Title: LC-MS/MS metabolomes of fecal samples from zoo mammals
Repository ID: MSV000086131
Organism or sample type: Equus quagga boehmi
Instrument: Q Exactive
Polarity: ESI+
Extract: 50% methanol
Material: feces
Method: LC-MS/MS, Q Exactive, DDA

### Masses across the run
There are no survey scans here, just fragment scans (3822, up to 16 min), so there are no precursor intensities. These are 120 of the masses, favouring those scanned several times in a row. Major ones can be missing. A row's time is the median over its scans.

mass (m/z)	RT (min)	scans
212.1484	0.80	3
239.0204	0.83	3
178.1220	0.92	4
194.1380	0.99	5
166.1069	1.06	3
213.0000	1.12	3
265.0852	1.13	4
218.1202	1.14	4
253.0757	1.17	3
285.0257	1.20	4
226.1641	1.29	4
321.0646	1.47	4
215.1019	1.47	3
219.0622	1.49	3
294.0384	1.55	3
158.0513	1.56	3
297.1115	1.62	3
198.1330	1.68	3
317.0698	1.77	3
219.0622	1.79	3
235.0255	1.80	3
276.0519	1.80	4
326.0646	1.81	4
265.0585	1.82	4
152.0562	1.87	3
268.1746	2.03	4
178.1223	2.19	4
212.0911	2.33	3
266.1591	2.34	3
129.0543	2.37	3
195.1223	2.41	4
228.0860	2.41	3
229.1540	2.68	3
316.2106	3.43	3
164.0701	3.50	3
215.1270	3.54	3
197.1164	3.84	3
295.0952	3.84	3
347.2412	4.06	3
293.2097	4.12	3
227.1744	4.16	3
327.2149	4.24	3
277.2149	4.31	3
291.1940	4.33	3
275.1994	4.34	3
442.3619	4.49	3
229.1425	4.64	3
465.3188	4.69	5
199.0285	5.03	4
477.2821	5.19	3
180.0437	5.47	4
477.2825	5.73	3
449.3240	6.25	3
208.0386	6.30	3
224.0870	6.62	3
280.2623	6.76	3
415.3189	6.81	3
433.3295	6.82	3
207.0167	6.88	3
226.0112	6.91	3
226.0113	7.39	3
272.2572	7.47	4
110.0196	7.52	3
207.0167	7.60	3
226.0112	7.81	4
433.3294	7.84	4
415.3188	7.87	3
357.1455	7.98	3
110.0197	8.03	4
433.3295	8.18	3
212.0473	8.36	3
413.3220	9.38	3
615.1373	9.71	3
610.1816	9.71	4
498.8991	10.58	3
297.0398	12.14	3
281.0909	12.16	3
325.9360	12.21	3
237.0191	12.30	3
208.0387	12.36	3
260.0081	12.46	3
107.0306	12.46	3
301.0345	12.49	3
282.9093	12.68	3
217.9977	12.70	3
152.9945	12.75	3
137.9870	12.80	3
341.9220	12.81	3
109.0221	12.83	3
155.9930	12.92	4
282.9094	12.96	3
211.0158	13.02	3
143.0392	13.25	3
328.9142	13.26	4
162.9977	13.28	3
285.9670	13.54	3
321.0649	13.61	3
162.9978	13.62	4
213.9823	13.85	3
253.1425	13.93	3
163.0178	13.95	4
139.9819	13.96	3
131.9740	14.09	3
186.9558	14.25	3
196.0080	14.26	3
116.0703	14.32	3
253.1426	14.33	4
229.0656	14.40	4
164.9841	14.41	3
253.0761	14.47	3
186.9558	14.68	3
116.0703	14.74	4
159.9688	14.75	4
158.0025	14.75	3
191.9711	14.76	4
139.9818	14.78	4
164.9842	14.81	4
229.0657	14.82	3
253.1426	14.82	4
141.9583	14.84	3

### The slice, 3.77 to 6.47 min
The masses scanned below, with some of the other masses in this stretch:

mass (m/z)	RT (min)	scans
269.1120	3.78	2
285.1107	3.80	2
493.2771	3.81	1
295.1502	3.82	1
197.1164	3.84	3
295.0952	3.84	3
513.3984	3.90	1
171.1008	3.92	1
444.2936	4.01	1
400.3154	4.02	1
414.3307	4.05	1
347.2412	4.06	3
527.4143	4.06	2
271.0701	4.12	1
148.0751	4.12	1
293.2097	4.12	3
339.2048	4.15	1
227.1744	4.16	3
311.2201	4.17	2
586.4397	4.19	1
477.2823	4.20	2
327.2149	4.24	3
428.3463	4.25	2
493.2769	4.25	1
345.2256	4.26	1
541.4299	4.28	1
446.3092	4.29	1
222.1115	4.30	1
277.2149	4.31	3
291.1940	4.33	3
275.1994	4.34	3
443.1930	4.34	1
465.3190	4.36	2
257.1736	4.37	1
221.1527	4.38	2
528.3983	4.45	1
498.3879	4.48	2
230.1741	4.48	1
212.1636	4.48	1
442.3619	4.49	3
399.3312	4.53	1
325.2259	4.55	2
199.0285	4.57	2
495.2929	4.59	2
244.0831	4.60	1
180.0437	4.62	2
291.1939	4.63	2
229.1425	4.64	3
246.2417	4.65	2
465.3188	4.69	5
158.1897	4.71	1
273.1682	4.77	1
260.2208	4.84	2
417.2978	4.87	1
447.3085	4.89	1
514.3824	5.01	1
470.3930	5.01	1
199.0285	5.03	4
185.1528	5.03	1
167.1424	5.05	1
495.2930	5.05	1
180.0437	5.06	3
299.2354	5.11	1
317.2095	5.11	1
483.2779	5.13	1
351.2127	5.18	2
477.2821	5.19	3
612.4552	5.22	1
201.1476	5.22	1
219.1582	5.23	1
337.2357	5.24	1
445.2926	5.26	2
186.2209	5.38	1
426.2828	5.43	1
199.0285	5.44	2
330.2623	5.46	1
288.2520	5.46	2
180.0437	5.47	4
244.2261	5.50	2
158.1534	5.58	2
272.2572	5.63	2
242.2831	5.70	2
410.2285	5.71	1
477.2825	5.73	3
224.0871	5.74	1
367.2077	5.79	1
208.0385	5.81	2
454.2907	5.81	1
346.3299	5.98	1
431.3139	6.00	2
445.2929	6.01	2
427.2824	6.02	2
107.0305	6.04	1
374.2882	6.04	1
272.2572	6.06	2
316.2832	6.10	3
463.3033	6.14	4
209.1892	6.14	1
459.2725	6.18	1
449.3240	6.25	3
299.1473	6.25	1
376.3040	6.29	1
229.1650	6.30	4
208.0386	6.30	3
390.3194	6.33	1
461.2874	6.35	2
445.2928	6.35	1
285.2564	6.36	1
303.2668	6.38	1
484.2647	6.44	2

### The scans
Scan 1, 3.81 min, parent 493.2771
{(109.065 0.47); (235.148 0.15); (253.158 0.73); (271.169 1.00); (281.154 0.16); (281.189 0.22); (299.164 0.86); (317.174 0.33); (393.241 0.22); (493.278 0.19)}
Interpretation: The ion is C27H41O8+. Confidence 0.93.
Peaks:
109.065 = C7H9O+
235.148 = C18H19+
253.158 = C18H21O+
271.169 = C18H23O2+
281.189 = C20H25O+
299.164 = C19H23O3+
317.174 = C19H25O4+
393.241 = C26H33O3+
493.278 = C27H41O8+ (precursor)

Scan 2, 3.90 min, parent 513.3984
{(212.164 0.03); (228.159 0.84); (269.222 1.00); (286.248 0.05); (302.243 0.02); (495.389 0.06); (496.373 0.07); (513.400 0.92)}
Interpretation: Likely formula C27H52N4O5 ([M+H]+, ion C27H53N4O5+). Confidence 0.88. Likely class: Fatty Acyls.
Peaks:
228.159 = C12H22NO3+
269.222 = C15H29N2O2+
286.248 = C15H32N3O2+
495.389 = C27H51N4O4+ (loss of H2O)
496.373 = C27H50N3O5+ (loss of NH3)
513.400 = C27H53N4O5+ (precursor)

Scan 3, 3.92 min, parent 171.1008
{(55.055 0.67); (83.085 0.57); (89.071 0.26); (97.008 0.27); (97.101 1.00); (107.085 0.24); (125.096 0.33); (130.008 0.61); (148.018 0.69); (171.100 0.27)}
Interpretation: The ion is C9H15O3+. Confidence 1.00.
Peaks:
55.055 = C4H7+
83.085 = C6H11+ (loss of C3H4O3)
97.101 = C7H13+ (loss of C2H2O3)
107.085 = C8H11+ (loss of CH2O2 + H2O)
125.096 = C8H13O+ (loss of CH2O2)
171.100 = C9H15O3+ (precursor)

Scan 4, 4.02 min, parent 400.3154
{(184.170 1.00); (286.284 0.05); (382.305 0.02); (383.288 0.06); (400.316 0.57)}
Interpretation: Likely formula C21H41N3O4 ([M+H]+, ion C21H42N3O4+). Confidence 0.91. Likely class: Fatty Acyls.
Peaks:
184.170 = C11H22NO+
400.316 = C21H42N3O4+ (precursor)
Structure candidates for C21H41N3O4 [M+H]+, most likely first:
CCCCCCCC(=O)NCCCNCCCCCNC(=O)CCCC(=O)O (in silico) 11%
not listed 89%

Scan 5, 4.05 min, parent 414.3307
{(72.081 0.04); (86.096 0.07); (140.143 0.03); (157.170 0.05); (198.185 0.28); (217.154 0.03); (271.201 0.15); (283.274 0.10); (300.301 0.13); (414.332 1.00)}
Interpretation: Likely formula C22H43N3O4 ([M+H]+, ion C22H44N3O4+). Confidence 0.97. Likely class: Fatty Acyls.
Peaks:
72.081 = C4H10N+
86.096 = C5H12N+
140.143 = C9H18N+
157.170 = C9H21N2+
198.185 = C12H24NO+
217.154 = C10H21N2O3+
271.201 = C14H27N2O3+
283.274 = C17H35N2O+
300.301 = C17H38N3O+
414.332 = C22H44N3O4+ (precursor)

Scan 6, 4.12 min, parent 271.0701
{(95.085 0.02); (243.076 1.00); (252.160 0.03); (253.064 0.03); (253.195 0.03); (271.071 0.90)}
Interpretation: Likely formula C14H10N2O4 ([M+H]+, ion C14H11N2O4+). Confidence 0.96.
Peaks:
243.076 = C13H11N2O3+ (loss of CO)
271.071 = C14H11N2O4+ (precursor)

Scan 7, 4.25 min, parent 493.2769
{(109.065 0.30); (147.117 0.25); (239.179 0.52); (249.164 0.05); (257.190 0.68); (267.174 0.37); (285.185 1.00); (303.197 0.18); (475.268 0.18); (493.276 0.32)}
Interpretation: Ion formula probably C27H41O8+. Another ion of the same compound would help confirm this. Confidence 0.61.
Peaks:
109.065 = C7H9O+
147.117 = C11H15+
239.179 = C18H23+
249.164 = C19H21+
257.190 = C18H25O+
267.174 = C19H23O+
285.185 = C19H25O2+
475.268 = C27H39O7+ (loss of H2O)
493.276 = C27H41O8+ (precursor)

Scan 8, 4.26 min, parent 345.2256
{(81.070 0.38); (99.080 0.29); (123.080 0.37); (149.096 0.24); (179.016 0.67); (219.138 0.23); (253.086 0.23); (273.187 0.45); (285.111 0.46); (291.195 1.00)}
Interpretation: Likely formula C18H32O6 ([M+H]+, ion C18H33O6+). Confidence 0.90.
Peaks:
81.070 = C6H9+
99.080 = C6H11O+
123.080 = C8H11O+
149.096 = C10H13O+
291.195 = C18H27O3+ (loss of 3 H2O)
Structure candidates for C18H32O6 [M+H]+, most likely first:
delta14-9-PhytoF, CCC(O)C=CC(O)C1CC(O)C(CCCCCCCC(=O)O)O1 7%
FA 18:2+4O, CCC(O)C1CC(O)C(C=CC(O)CCCCCCCC(=O)O)O1 5%
delta14-10-PhytoF, CCC(O)C=CC1OC(C(O)CCCCCCCC(=O)O)CC1O 4%
not listed 84%

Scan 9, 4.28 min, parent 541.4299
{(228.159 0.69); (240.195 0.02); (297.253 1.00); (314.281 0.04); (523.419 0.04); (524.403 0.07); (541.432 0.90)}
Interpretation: Likely formula C29H56N4O5 ([M+H]+, ion C29H57N4O5+). Confidence 0.94. Likely class: Fatty Acyls.
Peaks:
228.159 = C12H22NO3+
297.253 = C17H33N2O2+
314.281 = C17H36N3O2+
541.432 = C29H57N4O5+ (precursor)

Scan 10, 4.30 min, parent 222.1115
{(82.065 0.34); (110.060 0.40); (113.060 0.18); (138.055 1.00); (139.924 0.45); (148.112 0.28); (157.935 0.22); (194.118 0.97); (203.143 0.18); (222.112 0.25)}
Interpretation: The ion is C12H16NO3+. Confidence 0.99.
Peaks:
82.065 = C5H8N+
110.060 = C6H8NO+
113.060 = C6H9O2+
138.055 = C7H8NO2+ (loss of C5H8O)
148.112 = C10H14N+ (loss of C2H2O3)
194.118 = C11H16NO2+ (loss of CO)
222.112 = C12H16NO3+ (precursor)

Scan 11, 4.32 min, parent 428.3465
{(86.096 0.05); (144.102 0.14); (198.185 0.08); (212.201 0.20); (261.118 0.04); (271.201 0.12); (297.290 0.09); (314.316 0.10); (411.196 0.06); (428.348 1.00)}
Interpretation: Likely formula C23H45N3O4 ([M+H]+, ion C23H46N3O4+). Confidence 0.85. Likely class: Fatty Acyls.
Peaks:
86.096 = C5H12N+
144.102 = C7H14NO2+
198.185 = C12H24NO+
212.201 = C13H26NO+
271.201 = C14H27N2O3+
297.290 = C18H37N2O+
314.316 = C18H40N3O+
428.348 = C23H46N3O4+ (precursor)
Structure candidates for C23H45N3O4 [M+H]+, most likely first:
CCCCCCCCC(=O)NCCCCNCCCCCNC(=O)CCCC(=O)O (in silico) 19%
not listed 81%

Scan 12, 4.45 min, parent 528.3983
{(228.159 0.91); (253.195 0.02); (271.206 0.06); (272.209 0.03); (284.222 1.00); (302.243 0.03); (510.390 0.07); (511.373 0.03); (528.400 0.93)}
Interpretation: Likely formula C28H53N3O6 ([M+H]+, ion C28H54N3O6+). Confidence 0.90.
Peaks:
228.159 = C12H22NO3+
271.206 = C19H27O+
284.222 = C16H30NO3+
510.390 = C28H52N3O5+ (loss of H2O)
528.400 = C28H54N3O6+ (precursor)

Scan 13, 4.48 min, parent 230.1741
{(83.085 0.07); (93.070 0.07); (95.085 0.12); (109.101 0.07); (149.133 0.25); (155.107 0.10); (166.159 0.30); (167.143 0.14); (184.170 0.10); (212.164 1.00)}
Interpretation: Likely formula C12H23NO3 ([M+H]+, ion C12H24NO3+). Confidence 0.96. Likely class: Fatty Acyls.
Peaks:
83.085 = C6H11+
93.070 = C7H9+
95.085 = C7H11+
109.101 = C8H13+
149.133 = C11H17+
155.107 = C9H15O2+ (loss of C3H9NO)
166.159 = C11H20N+ (loss of CH2O2 + H2O)
167.143 = C11H19O+ (loss of CH5NO2)
184.170 = C11H22NO+ (loss of CH2O2)
212.164 = C12H22NO2+ (loss of H2O)
Structure candidates for C12H23NO3 [M+H]+, most likely first:
12-amino-12-oxododecanoic acid, NC(=O)CCCCCCCCCCC(=O)O (in silico) 21%
not listed 79%

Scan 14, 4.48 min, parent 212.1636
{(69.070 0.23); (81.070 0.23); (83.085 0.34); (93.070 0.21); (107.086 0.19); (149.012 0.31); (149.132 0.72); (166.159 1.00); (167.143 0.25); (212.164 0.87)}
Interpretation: Comes out with scan 13, and the two masses fit one molecule, C12H23NO3, as [M+H]+ there and [M+H-H2O]+ here. So this ion is probably C12H22NO2+.
Peaks:
69.070 = C5H9+
81.070 = C6H9+
83.085 = C6H11+
93.070 = C7H9+
107.086 = C8H11+
149.132 = C11H17+ (loss of CH5NO2)
166.159 = C11H20N+ (loss of CH2O2)
167.143 = C11H19O+ (loss of CH3NO)
212.164 = C12H22NO2+ (precursor)

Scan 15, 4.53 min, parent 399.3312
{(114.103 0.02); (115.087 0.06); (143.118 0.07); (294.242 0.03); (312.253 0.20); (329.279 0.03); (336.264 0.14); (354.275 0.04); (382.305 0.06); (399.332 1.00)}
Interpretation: Likely formula C21H42N4O3 ([M+H]+, ion C21H43N4O3+). Confidence 0.89.
Peaks:
114.103 = C5H12N3+
115.087 = C5H11N2O+
143.118 = C7H15N2O+
294.242 = C18H32NO2+
312.253 = C18H34NO3+ (loss of C3H9N3)
329.279 = C18H37N2O3+ (loss of C3H6N2)
336.264 = C19H34N3O2+
354.275 = C19H36N3O3+ (loss of C2H7N)
382.305 = C21H40N3O3+ (loss of NH3)
399.332 = C21H43N4O3+ (precursor)

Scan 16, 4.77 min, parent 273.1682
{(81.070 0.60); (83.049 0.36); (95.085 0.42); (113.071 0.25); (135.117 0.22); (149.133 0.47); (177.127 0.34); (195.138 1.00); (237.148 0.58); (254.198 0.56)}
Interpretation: Likely formula C14H24O5 ([M+H]+, ion C14H25O5+). Confidence 0.85.
Peaks:
81.070 = C6H9+
83.049 = C5H7O+
95.085 = C7H11+
135.117 = C10H15+
149.133 = C11H17+
177.127 = C12H17O+
195.138 = C12H19O2+ (loss of C2H6O3)
237.148 = C14H21O3+ (loss of 2 H2O)

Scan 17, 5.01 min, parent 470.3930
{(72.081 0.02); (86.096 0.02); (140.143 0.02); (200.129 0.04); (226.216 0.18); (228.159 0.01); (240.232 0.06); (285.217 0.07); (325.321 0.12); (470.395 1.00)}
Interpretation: Likely formula C26H51N3O4 ([M+H]+, ion C26H52N3O4+). Confidence 0.85. Likely class: Fatty Acyls.
Peaks:
72.081 = C4H10N+
86.096 = C5H12N+
140.143 = C9H18N+
200.129 = C10H18NO3+
226.216 = C14H28NO+
228.159 = C12H22NO3+
240.232 = C15H30NO+
285.217 = C15H29N2O3+
325.321 = C20H41N2O+
470.395 = C26H52N3O4+ (precursor)

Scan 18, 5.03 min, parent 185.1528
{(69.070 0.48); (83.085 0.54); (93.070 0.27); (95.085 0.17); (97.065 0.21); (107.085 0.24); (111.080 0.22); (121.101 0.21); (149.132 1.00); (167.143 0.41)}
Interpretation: Tentative: delta-Undecalactone (C11H20O2, [M+H]+), CCCCCCC1CCCC(=O)O1, or a close isomer. Alternative with the same formula: gamma-Undecalactone (CCCCCCCC1CCC(=O)O1).
Peaks:
83.085 = C6H11+
93.070 = C7H9+
95.085 = C7H11+ (loss of C4H10O2)
97.065 = C6H9O+ (loss of C5H12O)
107.085 = C8H11+
111.080 = C7H11O+ (loss of C4H10O)
121.101 = C9H13+
149.132 = C11H17+ (loss of 2 H2O)
167.143 = C11H19O+ (loss of H2O)

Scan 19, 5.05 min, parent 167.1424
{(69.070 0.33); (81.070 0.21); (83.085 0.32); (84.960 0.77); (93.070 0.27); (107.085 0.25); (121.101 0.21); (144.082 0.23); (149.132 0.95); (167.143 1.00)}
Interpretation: Elutes with scan 18, and together they fit one molecule, C11H20O2, as [M+H]+ there and [M+H-H2O]+ here. That would make the ion C11H19O+.
Peaks:
69.070 = C5H9+ (loss of C6H10O)
81.070 = C6H9+ (loss of C5H10O)
83.085 = C6H11+ (loss of C5H8O)
93.070 = C7H9+ (loss of C4H10O)
107.085 = C8H11+ (loss of C3H8O)
121.101 = C9H13+ (loss of C2H6O)
149.132 = C11H17+ (loss of H2O)
167.143 = C11H19O+ (precursor)

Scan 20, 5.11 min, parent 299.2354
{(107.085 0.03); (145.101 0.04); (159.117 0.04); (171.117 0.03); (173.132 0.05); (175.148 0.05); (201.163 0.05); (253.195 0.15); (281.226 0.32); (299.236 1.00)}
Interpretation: The ion is C21H31O+. Confidence 1.00. Likely class: Steroids and steroid derivatives.
Peaks:
107.085 = C8H11+
145.101 = C11H13+
159.117 = C12H15+
171.117 = C13H15+
173.132 = C13H17+
175.148 = C13H19+
201.163 = C15H21+ (loss of C6H10O)
253.195 = C19H25+ (loss of C2H6O)
281.226 = C21H29+ (loss of H2O)
299.236 = C21H31O+ (precursor)

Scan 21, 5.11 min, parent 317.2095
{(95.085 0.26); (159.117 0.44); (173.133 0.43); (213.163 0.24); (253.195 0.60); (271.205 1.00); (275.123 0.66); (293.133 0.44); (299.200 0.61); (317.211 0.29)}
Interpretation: The ion is C20H29O3+. Confidence 1.00.
Peaks:
95.085 = C7H11+
159.117 = C12H15+
173.133 = C13H17+
213.163 = C16H21+
253.195 = C19H25+ (loss of CH2O2 + H2O)
271.205 = C19H27O+ (loss of CH2O2)
299.200 = C20H27O2+ (loss of H2O)
317.211 = C20H29O3+ (precursor)

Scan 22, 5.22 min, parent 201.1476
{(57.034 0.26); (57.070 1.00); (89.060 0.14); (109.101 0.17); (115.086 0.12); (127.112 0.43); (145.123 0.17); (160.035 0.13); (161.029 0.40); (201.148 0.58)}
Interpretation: The ion is C11H21O3+. Confidence 1.00.
Peaks:
57.034 = C3H5O+
57.070 = C4H9+
109.101 = C8H13+ (loss of C3H8O3)
127.112 = C8H15O+ (loss of C3H6O2)
145.123 = C8H17O2+ (loss of C3H4O)
201.148 = C11H21O3+ (precursor)

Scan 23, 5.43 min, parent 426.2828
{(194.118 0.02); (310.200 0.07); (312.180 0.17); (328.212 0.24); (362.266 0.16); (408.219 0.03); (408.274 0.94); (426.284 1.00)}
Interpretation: C23H40NO6+ fits the precursor's mass; [M+H]+ of C23H39NO6. Structure not assigned.
Peaks:
312.180 = C16H26NO5+
328.212 = C17H30NO5+ (loss of C6H10O)
408.274 = C23H38NO5+ (loss of H2O)
426.284 = C23H40NO6+ (precursor)

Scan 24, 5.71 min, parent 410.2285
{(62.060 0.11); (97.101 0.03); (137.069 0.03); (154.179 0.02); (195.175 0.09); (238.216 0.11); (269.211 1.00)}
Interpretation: LPE 13:1, C18H36NO7P, [M+H]+; lysophosphatidylethanolamine by its class-specific fragments.
Peaks:
62.060 = C2H8NO+
195.175 = C13H23O+
238.216 = C15H28NO+
269.211 = C16H29O3+

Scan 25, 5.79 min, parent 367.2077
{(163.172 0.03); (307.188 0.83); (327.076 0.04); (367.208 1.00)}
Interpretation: The ion is C18H32NaO6+. Confidence 0.98.
Peaks:
307.188 = C16H28NaO4+ (loss of C2H4O2)
367.208 = C18H32NaO6+ (precursor)

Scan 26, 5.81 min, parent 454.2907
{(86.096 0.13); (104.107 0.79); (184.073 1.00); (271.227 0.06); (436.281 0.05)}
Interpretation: [M+H]+ of LPC 13:0, C21H44NO7P (rule-based lipid annotation).
Peaks:
86.096 = C5H12N+
104.107 = C5H14NO+
184.073 = C5H15NO4P+
271.227 = C16H31O3+
436.281 = C21H43NO6P+ (loss of H2O)

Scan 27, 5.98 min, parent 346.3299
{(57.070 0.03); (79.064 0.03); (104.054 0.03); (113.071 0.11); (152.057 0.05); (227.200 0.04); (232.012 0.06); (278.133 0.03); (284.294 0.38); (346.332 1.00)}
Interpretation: The ion is C20H44NO3+. Confidence 0.92.
Peaks:
57.070 = C4H9+
284.294 = C18H38NO+ (loss of C2H6O2)
346.332 = C20H44NO3+ (precursor)

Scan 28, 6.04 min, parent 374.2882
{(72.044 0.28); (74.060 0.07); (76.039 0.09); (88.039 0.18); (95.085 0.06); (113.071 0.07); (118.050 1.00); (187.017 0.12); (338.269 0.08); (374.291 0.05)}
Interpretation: Likely formula C20H39NO5 ([M+H]+, ion C20H40NO5+). Confidence 0.88.
Peaks:
72.044 = C3H6NO+
74.060 = C3H8NO+
76.039 = C2H6NO2+
88.039 = C3H6NO2+
95.085 = C7H11+
118.050 = C4H8NO3+
338.269 = C20H36NO3+ (loss of 2 H2O)
374.291 = C20H40NO5+ (precursor)

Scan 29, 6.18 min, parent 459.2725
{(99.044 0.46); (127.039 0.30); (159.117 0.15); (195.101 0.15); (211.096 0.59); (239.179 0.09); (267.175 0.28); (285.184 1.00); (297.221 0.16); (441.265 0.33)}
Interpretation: The ion is C27H39O6+. Confidence 1.00.
Peaks:
99.044 = C5H7O2+
127.039 = C6H7O3+
159.117 = C12H15+
195.101 = C11H15O3+
211.096 = C11H15O4+
239.179 = C18H23+
267.175 = C19H23O+
285.184 = C19H25O2+
297.221 = C21H29O+

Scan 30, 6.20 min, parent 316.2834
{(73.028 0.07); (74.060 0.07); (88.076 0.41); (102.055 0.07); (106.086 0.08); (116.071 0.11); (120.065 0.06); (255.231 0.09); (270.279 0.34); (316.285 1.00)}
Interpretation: Likely formula C18H37NO3 ([M+H]+, ion C18H38NO3+). Confidence 0.90. Likely class: Carboxylic acids and derivatives.
Peaks:
73.028 = C3H5O2+
74.060 = C3H8NO+
88.076 = C4H10NO+
102.055 = C4H8NO2+
106.086 = C4H12NO2+
116.071 = C5H10NO2+
120.065 = C4H10NO3+
255.231 = C16H31O2+ (loss of C2H7NO)
270.279 = C17H36NO+ (loss of CH2O2)
316.285 = C18H38NO3+ (precursor)
Structure candidates for C18H37NO3 [M+H]+, most likely first:
2-[2-hydroxyethyl(tetradecyl)amino]acetic acid, CCCCCCCCCCCCCCN(CCO)CC(=O)O 26%
CCCCCCCCCCCCCCNC(C(=O)O)C(C)O 4%
not listed 70%

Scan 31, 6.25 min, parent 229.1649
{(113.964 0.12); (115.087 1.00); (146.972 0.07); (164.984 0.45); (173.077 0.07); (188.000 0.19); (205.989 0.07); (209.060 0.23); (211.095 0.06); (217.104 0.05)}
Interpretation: The ion is C10H21N4O2+. Confidence 0.99.
Peaks:
115.087 = C5H11N2O+

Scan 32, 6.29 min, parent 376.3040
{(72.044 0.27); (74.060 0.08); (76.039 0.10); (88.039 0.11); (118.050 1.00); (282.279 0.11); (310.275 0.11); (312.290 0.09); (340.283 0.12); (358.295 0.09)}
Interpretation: The ion is C20H42NO5+. Confidence 1.00. Likely class: Carboxylic acids and derivatives.
Peaks:
72.044 = C3H6NO+
74.060 = C3H8NO+
76.039 = C2H6NO2+
88.039 = C3H6NO2+
118.050 = C4H8NO3+
282.279 = C18H36NO+ (loss of C2H6O4)
310.275 = C19H36NO2+
312.290 = C19H38NO2+ (loss of CH2O2 + H2O)
358.295 = C20H40NO4+ (loss of H2O)

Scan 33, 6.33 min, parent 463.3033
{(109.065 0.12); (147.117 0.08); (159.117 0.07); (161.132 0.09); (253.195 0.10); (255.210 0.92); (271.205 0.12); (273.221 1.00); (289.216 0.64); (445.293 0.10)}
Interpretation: The ion is C27H43O6+. Confidence 0.97.
Peaks:
109.065 = C7H9O+
147.117 = C11H15+
159.117 = C12H15+
161.132 = C12H17+
253.195 = C19H25+
255.210 = C19H27+
271.205 = C19H27O+
273.221 = C19H29O+
289.216 = C19H29O2+
445.293 = C27H41O5+ (loss of H2O)

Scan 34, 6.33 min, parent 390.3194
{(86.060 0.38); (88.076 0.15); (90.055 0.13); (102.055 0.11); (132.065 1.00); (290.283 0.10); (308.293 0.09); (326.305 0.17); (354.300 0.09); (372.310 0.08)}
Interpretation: Likely formula C21H43NO5 ([M+H]+, ion C21H44NO5+). Confidence 0.97.
Peaks:
86.060 = C4H8NO+
88.076 = C4H10NO+
90.055 = C3H8NO2+
102.055 = C4H8NO2+
132.065 = C5H10NO3+
326.305 = C20H40NO2+ (loss of CH2O2 + H2O)
354.300 = C21H40NO3+ (loss of 2 H2O)
372.310 = C21H42NO4+ (loss of H2O)
Structure candidates for C21H43NO5 [M+H]+, most likely first:
CCCCCCCCCCCCCCC(O)C(O)C(CO)NC(C)C(=O)O (in silico) 18%
not listed 82%

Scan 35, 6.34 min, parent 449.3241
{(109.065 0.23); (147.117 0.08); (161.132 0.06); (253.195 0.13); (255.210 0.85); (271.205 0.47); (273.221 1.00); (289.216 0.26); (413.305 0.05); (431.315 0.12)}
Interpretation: The ion is C27H45O5+. Confidence 0.99.
Peaks:
109.065 = C7H9O+
147.117 = C11H15+
161.132 = C12H17+
255.210 = C19H27+
271.205 = C19H27O+
273.221 = C19H29O+
289.216 = C19H29O2+
413.305 = C27H41O3+ (loss of 2 H2O)
431.315 = C27H43O4+ (loss of H2O)

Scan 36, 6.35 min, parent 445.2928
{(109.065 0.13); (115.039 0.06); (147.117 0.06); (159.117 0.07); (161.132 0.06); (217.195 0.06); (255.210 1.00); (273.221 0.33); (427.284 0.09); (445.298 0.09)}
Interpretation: The ion is C27H41O5+. Confidence 1.00. Likely class: Steroids and steroid derivatives.
Peaks:
109.065 = C7H9O+
115.039 = C5H7O3+
147.117 = C11H15+
159.117 = C12H15+
161.132 = C12H17+
217.195 = C16H25+
255.210 = C19H27+
273.221 = C19H29O+
427.284 = C27H39O4+ (loss of H2O)
445.298 = C27H41O5+ (precursor)

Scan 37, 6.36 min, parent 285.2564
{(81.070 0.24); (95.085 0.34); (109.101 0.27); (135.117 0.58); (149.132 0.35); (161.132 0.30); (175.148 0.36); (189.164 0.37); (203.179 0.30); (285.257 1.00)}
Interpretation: The ion is C21H33+. Confidence 1.00. Likely class: Steroids and steroid derivatives.
Peaks:
81.070 = C6H9+
95.085 = C7H11+
109.101 = C8H13+
135.117 = C10H15+
149.132 = C11H17+
161.132 = C12H17+
175.148 = C13H19+
189.164 = C14H21+ (loss of C7H12)
203.179 = C15H23+ (loss of C6H10)
285.257 = C21H33+ (precursor)

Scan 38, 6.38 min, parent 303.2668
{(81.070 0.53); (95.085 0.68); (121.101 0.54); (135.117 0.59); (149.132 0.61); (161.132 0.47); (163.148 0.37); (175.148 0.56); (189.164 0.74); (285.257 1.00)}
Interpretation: The ion is C21H35O+. Confidence 1.00.
Peaks:
81.070 = C6H9+
95.085 = C7H11+
121.101 = C9H13+
135.117 = C10H15+
149.132 = C11H17+
161.132 = C12H17+
163.148 = C12H19+
175.148 = C13H19+
189.164 = C14H21+
285.257 = C21H33+ (loss of H2O)
Structure candidates, most likely first:
pregnanediol, CC(O)C1CCC2C3CCC4CC(O)CCC4(C)C3CCC12C as [M+H-H2O]+ 11%
5alpha-Pregnan-20-one, CC(=O)C1CCC2C3CCC4CCCCC4(C)C3CCC12C as [M+H]+ 8%
CC12CCCCC1=CCC1C2CCC2(C)C(CCO)CCC12 as [M+H]+ 6%
3beta-Hydroxypregn-5-ene, CCC1CCC2C3CC=C4CC(O)CCC4(C)C3CCC12C as [M+H]+ 4%
not listed 71%

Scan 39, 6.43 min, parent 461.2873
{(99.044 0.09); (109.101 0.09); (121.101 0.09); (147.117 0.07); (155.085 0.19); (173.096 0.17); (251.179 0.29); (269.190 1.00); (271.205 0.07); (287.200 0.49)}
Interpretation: The ion is C27H41O6+. Confidence 1.00. Likely class: Steroids and steroid derivatives.
Peaks:
99.044 = C5H7O2+
109.101 = C8H13+
121.101 = C9H13+
147.117 = C11H15+
155.085 = C12H11+
173.096 = C12H13O+
251.179 = C19H23+
269.190 = C19H25O+
271.205 = C19H27O+
287.200 = C19H27O2+

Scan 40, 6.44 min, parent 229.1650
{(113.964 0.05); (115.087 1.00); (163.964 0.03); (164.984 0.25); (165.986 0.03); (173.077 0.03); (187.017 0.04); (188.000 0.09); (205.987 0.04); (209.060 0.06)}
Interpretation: The ion is C10H21N4O2+. Confidence 0.99.
Peaks:
115.087 = C5H11N2O+

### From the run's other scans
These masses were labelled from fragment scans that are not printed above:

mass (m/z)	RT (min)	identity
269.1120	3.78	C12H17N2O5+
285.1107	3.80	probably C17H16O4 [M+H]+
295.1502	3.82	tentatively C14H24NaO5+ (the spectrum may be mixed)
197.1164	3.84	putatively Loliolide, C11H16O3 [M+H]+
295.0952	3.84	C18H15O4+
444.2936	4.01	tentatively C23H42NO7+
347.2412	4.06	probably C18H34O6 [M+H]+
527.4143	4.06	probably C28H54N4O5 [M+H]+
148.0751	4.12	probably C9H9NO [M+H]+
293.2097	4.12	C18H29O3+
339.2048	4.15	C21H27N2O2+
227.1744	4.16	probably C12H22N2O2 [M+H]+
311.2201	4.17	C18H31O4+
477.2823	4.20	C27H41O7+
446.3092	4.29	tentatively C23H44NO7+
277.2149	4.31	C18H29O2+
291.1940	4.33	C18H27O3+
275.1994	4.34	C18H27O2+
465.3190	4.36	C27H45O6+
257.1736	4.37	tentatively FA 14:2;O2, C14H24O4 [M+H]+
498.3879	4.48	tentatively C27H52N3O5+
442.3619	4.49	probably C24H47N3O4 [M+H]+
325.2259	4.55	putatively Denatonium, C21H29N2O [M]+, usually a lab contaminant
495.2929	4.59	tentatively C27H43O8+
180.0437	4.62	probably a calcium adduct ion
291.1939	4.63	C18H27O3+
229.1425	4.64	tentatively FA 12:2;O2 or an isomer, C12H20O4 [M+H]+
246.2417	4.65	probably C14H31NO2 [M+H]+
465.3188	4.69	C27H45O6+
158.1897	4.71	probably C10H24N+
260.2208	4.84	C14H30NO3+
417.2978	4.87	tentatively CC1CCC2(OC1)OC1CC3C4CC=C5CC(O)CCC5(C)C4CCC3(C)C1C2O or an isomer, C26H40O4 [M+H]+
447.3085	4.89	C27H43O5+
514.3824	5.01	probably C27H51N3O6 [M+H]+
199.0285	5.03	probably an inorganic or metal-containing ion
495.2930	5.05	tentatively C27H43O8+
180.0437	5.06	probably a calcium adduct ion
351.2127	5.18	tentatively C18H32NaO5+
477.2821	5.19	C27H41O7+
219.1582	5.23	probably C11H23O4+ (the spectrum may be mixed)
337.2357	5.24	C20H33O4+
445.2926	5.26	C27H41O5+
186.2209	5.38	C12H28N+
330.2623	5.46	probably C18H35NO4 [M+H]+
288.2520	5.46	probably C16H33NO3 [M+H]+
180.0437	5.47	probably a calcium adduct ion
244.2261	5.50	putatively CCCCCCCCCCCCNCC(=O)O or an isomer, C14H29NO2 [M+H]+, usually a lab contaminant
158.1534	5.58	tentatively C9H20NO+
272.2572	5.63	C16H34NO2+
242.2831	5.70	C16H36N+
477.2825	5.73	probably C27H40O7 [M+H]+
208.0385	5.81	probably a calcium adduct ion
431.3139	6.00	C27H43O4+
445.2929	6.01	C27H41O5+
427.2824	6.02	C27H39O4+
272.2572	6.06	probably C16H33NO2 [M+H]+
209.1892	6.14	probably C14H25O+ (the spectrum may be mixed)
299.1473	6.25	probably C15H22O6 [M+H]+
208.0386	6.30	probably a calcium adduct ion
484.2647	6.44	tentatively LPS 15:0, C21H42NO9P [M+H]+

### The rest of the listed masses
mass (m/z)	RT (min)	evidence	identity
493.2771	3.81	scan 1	C27H41O8+
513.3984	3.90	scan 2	probably C27H52N4O5 [M+H]+
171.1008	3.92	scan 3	C9H15O3+
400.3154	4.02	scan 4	probably C21H41N3O4 [M+H]+
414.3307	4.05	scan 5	probably C22H43N3O4 [M+H]+
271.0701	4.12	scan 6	probably C14H10N2O4 [M+H]+
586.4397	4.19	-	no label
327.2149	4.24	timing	probably [M+H-H2O]+ of the molecule that gives 345.2256 (C18H32O6)
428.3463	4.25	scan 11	probably C23H45N3O4 [M+H]+
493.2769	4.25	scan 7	tentatively C27H41O8+
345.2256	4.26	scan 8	probably C18H32O6 [M+H]+
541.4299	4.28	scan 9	probably C29H56N4O5 [M+H]+
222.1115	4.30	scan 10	C12H16NO3+
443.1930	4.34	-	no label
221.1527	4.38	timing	probably [M+H-2H2O]+ of the molecule that gives 257.1736 (tentatively FA 14:2;O2)
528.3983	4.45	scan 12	probably C28H53N3O6 [M+H]+
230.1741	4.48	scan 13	probably C12H23NO3 [M+H]+
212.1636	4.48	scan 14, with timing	probably [M+H-H2O]+ of the molecule that gives 230.1741 (C12H23NO3)
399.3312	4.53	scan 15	probably C21H42N4O3 [M+H]+
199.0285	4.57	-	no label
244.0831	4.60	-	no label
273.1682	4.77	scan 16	probably C14H24O5 [M+H]+
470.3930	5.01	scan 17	probably C26H51N3O4 [M+H]+
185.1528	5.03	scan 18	tentatively delta-Undecalactone or an isomer, C11H20O2 [M+H]+
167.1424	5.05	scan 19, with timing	probably [M+H-H2O]+ of the molecule that gives 185.1528 (tentatively delta-Undecalactone or an isomer)
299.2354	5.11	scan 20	C21H31O+
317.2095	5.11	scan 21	C20H29O3+
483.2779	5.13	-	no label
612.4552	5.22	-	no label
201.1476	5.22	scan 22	C11H21O3+
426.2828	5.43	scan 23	probably C23H39NO6 [M+H]+
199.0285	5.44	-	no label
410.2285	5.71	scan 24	LPE 13:1, C18H36NO7P [M+H]+
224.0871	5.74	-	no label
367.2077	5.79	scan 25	C18H32NaO6+
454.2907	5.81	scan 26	LPC 13:0, C21H44NO7P [M+H]+
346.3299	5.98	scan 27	C20H44NO3+
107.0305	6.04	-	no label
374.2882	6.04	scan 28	probably C20H39NO5 [M+H]+
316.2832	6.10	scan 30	probably C18H37NO3 [M+H]+
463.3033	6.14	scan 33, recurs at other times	C27H43O6+ (perhaps background, or a peak's tail)
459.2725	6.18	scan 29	C27H39O6+
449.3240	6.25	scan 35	C27H45O5+
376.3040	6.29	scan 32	C20H42NO5+
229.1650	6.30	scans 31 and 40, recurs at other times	C10H21N4O2+ (perhaps background, or a peak's tail)
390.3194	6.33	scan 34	probably C21H43NO5 [M+H]+
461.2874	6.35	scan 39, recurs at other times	C27H41O6+ (perhaps background, or a peak's tail)
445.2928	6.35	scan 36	C27H41O5+
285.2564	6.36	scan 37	C21H33+
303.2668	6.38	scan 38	C21H35O+

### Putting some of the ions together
- At 4.26 min, 2 masses probably come from one molecule, C18H32O6: 345.2256 [M+H]+ and 327.2149 [M+H-H2O]+.
- At 4.37 min, 2 masses probably come from one molecule, tentatively FA 14:2;O2 (C14H24O4): 257.1736 [M+H]+ and 221.1527 [M+H-2H2O]+.
- At 4.48 min, 2 masses probably come from one molecule, C12H23NO3: 230.1741 [M+H]+ and 212.1636 [M+H-H2O]+.
- At 5.03 min, 2 masses probably come from one molecule, tentatively delta-Undecalactone or an isomer (C11H20O2): 185.1528 [M+H]+ and 167.1424 [M+H-H2O]+.